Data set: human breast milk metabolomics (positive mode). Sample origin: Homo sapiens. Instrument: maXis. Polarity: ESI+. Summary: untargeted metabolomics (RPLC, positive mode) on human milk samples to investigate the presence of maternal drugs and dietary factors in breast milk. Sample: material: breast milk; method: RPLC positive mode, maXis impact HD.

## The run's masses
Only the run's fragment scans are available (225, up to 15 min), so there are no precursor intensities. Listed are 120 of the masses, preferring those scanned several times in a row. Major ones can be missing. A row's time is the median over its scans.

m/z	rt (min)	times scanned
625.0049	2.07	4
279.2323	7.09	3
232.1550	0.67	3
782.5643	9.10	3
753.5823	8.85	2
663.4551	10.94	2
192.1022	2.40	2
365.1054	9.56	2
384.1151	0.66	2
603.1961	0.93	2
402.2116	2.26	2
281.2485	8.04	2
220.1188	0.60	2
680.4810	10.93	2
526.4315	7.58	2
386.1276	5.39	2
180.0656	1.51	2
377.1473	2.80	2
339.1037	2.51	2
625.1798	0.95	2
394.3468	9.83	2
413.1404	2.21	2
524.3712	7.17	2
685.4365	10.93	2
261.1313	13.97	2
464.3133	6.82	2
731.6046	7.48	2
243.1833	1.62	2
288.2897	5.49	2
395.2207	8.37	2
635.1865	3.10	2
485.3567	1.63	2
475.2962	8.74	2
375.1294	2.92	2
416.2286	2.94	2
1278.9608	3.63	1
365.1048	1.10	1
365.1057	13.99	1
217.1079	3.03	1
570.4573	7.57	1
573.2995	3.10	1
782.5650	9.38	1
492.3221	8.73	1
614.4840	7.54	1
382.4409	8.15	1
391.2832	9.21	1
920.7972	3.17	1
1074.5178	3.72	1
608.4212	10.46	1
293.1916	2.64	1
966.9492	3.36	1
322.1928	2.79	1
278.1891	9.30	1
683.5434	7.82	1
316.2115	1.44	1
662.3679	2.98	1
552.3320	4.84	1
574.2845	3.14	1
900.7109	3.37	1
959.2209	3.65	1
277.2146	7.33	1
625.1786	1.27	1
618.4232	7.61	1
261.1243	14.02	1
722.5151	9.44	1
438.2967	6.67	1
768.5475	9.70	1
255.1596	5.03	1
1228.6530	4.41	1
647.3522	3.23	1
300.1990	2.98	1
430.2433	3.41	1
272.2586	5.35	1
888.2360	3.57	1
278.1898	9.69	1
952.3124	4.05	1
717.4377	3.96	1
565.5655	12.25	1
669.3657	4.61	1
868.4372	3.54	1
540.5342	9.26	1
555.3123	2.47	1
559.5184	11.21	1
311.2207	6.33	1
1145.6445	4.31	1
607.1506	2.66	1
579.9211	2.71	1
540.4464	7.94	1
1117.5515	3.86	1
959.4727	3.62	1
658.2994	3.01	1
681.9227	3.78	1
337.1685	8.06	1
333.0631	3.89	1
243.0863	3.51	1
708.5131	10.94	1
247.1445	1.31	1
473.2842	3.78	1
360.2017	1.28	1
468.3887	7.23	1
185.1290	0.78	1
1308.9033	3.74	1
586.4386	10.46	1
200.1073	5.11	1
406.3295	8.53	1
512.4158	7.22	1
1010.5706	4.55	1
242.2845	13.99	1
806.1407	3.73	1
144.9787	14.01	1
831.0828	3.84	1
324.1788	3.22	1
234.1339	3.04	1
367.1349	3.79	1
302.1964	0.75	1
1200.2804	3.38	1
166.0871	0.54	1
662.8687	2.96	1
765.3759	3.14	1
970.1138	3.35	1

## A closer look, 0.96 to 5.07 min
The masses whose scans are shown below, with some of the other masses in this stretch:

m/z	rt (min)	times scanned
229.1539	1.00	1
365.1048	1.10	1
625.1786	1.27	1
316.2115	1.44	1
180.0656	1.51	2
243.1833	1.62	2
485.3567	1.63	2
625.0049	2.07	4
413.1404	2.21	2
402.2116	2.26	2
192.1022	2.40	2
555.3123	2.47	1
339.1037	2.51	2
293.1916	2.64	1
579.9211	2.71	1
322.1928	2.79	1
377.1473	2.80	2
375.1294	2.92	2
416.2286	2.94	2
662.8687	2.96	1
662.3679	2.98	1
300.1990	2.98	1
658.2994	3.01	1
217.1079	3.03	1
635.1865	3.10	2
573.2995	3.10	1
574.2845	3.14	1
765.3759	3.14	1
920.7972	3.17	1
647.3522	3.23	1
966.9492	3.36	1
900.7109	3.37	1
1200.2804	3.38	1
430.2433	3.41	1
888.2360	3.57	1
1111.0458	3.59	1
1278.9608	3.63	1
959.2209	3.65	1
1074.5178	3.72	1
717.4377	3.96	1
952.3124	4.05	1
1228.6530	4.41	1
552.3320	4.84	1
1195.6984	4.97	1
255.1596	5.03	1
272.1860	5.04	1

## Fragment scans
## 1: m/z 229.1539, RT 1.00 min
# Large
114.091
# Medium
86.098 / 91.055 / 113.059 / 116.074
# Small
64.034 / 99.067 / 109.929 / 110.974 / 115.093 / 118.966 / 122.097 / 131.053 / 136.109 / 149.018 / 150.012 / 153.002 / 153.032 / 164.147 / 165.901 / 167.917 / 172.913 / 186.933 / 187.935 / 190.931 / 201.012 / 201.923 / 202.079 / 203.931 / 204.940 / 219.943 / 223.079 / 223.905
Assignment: Best ion formula, uncertain: C11H21N2O3+. This scan alone may not settle the call.

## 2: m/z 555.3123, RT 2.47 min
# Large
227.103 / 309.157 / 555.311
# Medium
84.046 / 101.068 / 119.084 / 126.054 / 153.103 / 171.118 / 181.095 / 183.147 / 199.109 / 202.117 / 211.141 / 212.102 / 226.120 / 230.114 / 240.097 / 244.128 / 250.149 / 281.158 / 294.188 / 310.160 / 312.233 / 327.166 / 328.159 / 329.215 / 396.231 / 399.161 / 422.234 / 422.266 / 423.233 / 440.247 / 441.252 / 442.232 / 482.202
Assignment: By mass alone: 171.118 C13H15+, 84.046 C4H6NO+. Often a marker: 84.046 (glutamate or glutamine fragment); isomers are possible.

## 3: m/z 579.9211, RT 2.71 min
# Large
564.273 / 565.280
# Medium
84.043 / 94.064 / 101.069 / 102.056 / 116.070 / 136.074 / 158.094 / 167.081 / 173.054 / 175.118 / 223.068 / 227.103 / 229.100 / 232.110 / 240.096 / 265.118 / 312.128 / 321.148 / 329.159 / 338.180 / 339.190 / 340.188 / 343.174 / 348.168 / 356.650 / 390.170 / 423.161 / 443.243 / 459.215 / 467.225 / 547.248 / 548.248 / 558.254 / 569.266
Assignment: By mass alone: 116.070 C5H10NO2+, 102.056 C4H8NO2+.

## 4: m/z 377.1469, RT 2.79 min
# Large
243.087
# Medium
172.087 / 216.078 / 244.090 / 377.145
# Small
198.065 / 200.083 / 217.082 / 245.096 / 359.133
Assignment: Neutral losses: H2O (water) to 359.133. Tentative: Riboflavin (C17H20N4O6, [M+H]+), Cc1cc2nc3c(O)nc(=O)nc-3n(CC(O)C(O)C(O)CO)c2cc1C, or a close isomer. (Organoheterocyclic compounds / Pteridines and derivatives)

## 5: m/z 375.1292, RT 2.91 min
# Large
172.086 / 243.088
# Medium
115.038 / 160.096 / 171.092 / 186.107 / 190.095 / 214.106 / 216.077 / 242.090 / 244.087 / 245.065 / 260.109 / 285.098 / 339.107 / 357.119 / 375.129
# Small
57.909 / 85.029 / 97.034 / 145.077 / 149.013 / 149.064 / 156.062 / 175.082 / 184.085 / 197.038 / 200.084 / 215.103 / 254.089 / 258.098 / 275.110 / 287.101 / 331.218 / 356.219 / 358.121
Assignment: Mass differences fit H2O to 357.119, 2 H2O to 339.107, C5H8O4 to 243.088. Fragments: 285.098 C14H13N4O3+, 172.086 C10H10N3+. Best ion formula, uncertain: C17H19N4O6+.
Structure candidates for C17H18N4O6 [M+H]+, most likely first: Vitamin B2 aldehyde, Cc1cc2nc3c(=O)[nH]c(=O)nc-3n(CC(O)C(O)C(O)C=O)c2cc1C 22%; 1-(a-ribofuranosyl)-lumichrome, Cc1cc2nc3c(=O)[nH]c(=O)n(C4OC(CO)C(O)C4O)c3nc2cc1C 7%; Cc1cc2nc3c(=O)[nH]c(=O)nc-3n(CC(O)C(O)C(=O)CO)c2cc1C 4%; Cc1cc2nc3c(=O)[nH]c(=O)nc-3n(CC(O)C(=O)C(O)CO)c2cc1C (in silico) 3%; other 64%

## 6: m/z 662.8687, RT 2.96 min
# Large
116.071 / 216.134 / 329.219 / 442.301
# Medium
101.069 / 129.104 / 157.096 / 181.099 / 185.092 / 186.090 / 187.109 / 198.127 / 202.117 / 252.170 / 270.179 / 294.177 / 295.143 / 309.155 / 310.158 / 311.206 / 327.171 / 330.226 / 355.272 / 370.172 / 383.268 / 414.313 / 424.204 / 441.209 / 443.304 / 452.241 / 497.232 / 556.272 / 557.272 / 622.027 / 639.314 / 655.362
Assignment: By mass alone: 116.071 C5H10NO2+.

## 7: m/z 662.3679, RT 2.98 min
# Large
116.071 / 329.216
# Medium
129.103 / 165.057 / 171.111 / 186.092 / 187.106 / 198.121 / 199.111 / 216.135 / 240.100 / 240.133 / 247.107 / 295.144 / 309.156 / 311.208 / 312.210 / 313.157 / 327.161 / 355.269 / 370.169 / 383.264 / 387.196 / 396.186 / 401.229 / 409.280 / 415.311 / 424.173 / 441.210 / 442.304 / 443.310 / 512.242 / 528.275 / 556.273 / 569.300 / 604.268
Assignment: By mass alone: 116.071 C5H10NO2+.

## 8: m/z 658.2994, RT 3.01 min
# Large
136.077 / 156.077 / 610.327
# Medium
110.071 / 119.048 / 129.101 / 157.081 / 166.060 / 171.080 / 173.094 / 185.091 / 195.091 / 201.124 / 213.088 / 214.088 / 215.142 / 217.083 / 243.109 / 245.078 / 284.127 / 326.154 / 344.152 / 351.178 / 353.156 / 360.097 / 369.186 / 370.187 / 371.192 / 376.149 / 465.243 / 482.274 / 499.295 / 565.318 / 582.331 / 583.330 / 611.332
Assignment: No annotation.

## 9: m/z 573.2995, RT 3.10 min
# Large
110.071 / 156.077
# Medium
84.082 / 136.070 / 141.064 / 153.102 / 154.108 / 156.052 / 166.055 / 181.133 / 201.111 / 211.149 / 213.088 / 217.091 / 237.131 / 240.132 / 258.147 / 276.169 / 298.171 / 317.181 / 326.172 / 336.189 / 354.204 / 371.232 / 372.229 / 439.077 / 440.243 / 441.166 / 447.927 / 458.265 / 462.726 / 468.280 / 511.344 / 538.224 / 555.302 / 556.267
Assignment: Best ion formula, uncertain: C26H42N6NaO7+. Another ion of the same compound would help confirm this.

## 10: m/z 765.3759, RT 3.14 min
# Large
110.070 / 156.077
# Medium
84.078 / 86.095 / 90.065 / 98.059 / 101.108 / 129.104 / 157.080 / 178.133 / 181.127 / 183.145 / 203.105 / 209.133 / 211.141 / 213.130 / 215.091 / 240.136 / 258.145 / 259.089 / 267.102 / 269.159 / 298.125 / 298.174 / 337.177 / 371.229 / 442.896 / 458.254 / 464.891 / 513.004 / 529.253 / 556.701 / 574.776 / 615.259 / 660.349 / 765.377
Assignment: By mass alone: 101.108 C5H13N2+, 86.095 C5H12N+.

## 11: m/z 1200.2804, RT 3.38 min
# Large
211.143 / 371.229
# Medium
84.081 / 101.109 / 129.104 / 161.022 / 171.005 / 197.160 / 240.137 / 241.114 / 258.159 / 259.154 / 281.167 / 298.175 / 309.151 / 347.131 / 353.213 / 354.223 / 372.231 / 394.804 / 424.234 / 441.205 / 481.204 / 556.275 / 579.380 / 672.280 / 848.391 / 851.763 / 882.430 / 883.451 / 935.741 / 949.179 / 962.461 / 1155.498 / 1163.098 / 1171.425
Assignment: By mass alone: 101.109 C5H13N2+, 84.081 C5H10N+. Often a marker: 84.081 (lysine or pipecolate immonium); isomers are possible.

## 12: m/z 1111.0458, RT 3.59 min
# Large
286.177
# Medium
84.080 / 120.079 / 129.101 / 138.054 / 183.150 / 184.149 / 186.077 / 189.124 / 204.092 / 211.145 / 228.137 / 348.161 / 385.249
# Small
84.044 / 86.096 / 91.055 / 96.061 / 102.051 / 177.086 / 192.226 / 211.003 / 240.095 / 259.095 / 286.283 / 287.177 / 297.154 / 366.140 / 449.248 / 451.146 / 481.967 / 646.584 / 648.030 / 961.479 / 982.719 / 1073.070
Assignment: By mass alone: 91.055 C7H7+, 86.096 C5H12N+, 84.080 C5H10N+.

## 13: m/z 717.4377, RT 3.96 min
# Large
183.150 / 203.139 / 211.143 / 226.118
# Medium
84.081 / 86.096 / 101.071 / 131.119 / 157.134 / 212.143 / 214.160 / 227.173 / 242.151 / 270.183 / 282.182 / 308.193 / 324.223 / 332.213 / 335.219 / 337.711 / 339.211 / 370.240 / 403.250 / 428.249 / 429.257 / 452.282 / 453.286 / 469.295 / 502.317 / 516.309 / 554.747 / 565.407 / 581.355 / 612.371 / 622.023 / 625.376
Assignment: By mass alone: 101.071 C4H9N2O+, 86.096 C5H12N+, 84.081 C5H10N+. Often a marker: 86.096 (leucine or isoleucine immonium), 84.081 (lysine or pipecolate immonium); isomers are possible.

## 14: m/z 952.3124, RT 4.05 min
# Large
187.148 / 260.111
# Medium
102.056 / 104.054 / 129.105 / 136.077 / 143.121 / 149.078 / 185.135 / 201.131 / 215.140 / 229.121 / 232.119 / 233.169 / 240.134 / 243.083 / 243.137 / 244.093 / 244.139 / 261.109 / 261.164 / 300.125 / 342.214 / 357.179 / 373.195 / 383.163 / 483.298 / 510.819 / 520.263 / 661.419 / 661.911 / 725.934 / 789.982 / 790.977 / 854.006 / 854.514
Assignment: By mass alone: 102.056 C4H8NO2+.

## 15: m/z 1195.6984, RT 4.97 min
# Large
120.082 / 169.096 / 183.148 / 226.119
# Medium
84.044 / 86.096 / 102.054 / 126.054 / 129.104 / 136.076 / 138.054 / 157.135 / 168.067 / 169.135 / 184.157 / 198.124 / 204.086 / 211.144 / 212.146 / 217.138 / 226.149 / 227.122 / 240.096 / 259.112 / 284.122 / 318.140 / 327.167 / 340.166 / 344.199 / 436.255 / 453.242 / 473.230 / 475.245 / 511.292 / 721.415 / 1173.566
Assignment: By mass alone: 157.135 C8H17N2O+, 129.104 C6H13N2O+, 120.082 C8H10N+, 102.054 C4H8NO2+, 86.096 C5H12N+. Often a marker: 120.082 (phenylalanine immonium), 86.096 (leucine or isoleucine immonium); isomers are possible.

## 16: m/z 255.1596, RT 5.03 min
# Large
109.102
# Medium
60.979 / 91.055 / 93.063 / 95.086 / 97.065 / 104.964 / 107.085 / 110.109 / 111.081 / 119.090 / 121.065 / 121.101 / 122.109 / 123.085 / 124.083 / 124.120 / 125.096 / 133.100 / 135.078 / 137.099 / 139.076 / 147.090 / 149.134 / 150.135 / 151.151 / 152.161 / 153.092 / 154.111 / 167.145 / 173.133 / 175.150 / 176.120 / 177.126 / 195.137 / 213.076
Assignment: Mass differences fit C2H4O2 to 195.137, C6H10O4 to 109.102. Fragment formulas: 195.137 C12H19O2+, 167.145 C11H19O+, 149.134 C11H17+, 125.096 C8H13O+, 121.101 C9H13+, 109.102 C8H13+. Ion C14H23O4+, likely [M+H]+ of C14H22O4; structure open.

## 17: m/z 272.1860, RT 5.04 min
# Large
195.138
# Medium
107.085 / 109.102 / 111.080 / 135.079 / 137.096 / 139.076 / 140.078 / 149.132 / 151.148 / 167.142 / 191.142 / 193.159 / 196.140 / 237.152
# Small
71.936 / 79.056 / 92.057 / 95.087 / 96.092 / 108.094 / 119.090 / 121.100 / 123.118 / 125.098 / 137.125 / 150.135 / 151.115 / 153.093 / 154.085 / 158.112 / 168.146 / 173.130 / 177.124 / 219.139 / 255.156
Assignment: Elutes with scan 16, and the two masses fit one molecule, C14H22O4, as [M+H]+ there and [M+NH4]+ here. The ion is then C14H26NO4+.

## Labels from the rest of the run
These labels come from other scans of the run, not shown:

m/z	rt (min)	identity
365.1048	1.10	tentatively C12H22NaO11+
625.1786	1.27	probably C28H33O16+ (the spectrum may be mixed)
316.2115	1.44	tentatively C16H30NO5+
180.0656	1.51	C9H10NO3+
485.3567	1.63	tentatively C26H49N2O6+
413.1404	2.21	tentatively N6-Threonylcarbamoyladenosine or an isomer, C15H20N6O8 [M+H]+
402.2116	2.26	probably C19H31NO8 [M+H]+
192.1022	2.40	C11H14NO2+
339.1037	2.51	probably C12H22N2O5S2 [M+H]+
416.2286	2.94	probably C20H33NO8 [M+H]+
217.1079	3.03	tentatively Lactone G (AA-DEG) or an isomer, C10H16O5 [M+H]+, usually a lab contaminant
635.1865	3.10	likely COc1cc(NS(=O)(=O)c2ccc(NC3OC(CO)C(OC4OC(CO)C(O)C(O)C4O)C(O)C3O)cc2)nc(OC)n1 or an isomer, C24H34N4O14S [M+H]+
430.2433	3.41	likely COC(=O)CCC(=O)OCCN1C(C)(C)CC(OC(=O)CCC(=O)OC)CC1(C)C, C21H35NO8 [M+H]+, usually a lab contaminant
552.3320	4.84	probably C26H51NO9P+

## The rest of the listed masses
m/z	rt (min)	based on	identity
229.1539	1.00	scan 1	tentatively C11H21N2O3+
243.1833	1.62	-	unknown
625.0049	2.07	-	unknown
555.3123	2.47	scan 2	unknown
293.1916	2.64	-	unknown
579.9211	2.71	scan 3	unknown
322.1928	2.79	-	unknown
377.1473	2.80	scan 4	tentatively Riboflavin or an isomer, C17H20N4O6 [M+H]+
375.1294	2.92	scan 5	tentatively C17H19N4O6+
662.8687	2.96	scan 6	unknown
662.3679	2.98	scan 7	unknown
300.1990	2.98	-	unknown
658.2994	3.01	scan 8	unknown
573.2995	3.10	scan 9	tentatively C26H42N6NaO7+
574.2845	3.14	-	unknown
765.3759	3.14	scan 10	unknown
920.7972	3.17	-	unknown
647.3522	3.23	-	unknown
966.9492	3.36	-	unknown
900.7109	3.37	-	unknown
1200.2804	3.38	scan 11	unknown
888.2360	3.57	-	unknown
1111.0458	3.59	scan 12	unknown
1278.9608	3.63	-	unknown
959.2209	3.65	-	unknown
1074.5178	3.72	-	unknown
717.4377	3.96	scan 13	unknown
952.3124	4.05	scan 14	unknown
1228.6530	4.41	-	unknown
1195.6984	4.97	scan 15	unknown
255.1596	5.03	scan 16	probably C14H22O4 [M+H]+
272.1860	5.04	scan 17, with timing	probably [M+NH4]+ of the molecule that gives 255.1596 (C14H22O4)

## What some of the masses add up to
- At 5.03 min, 2 masses probably come from one molecule, C14H22O4: 255.1596 [M+H]+ and 272.1860 [M+NH4]+.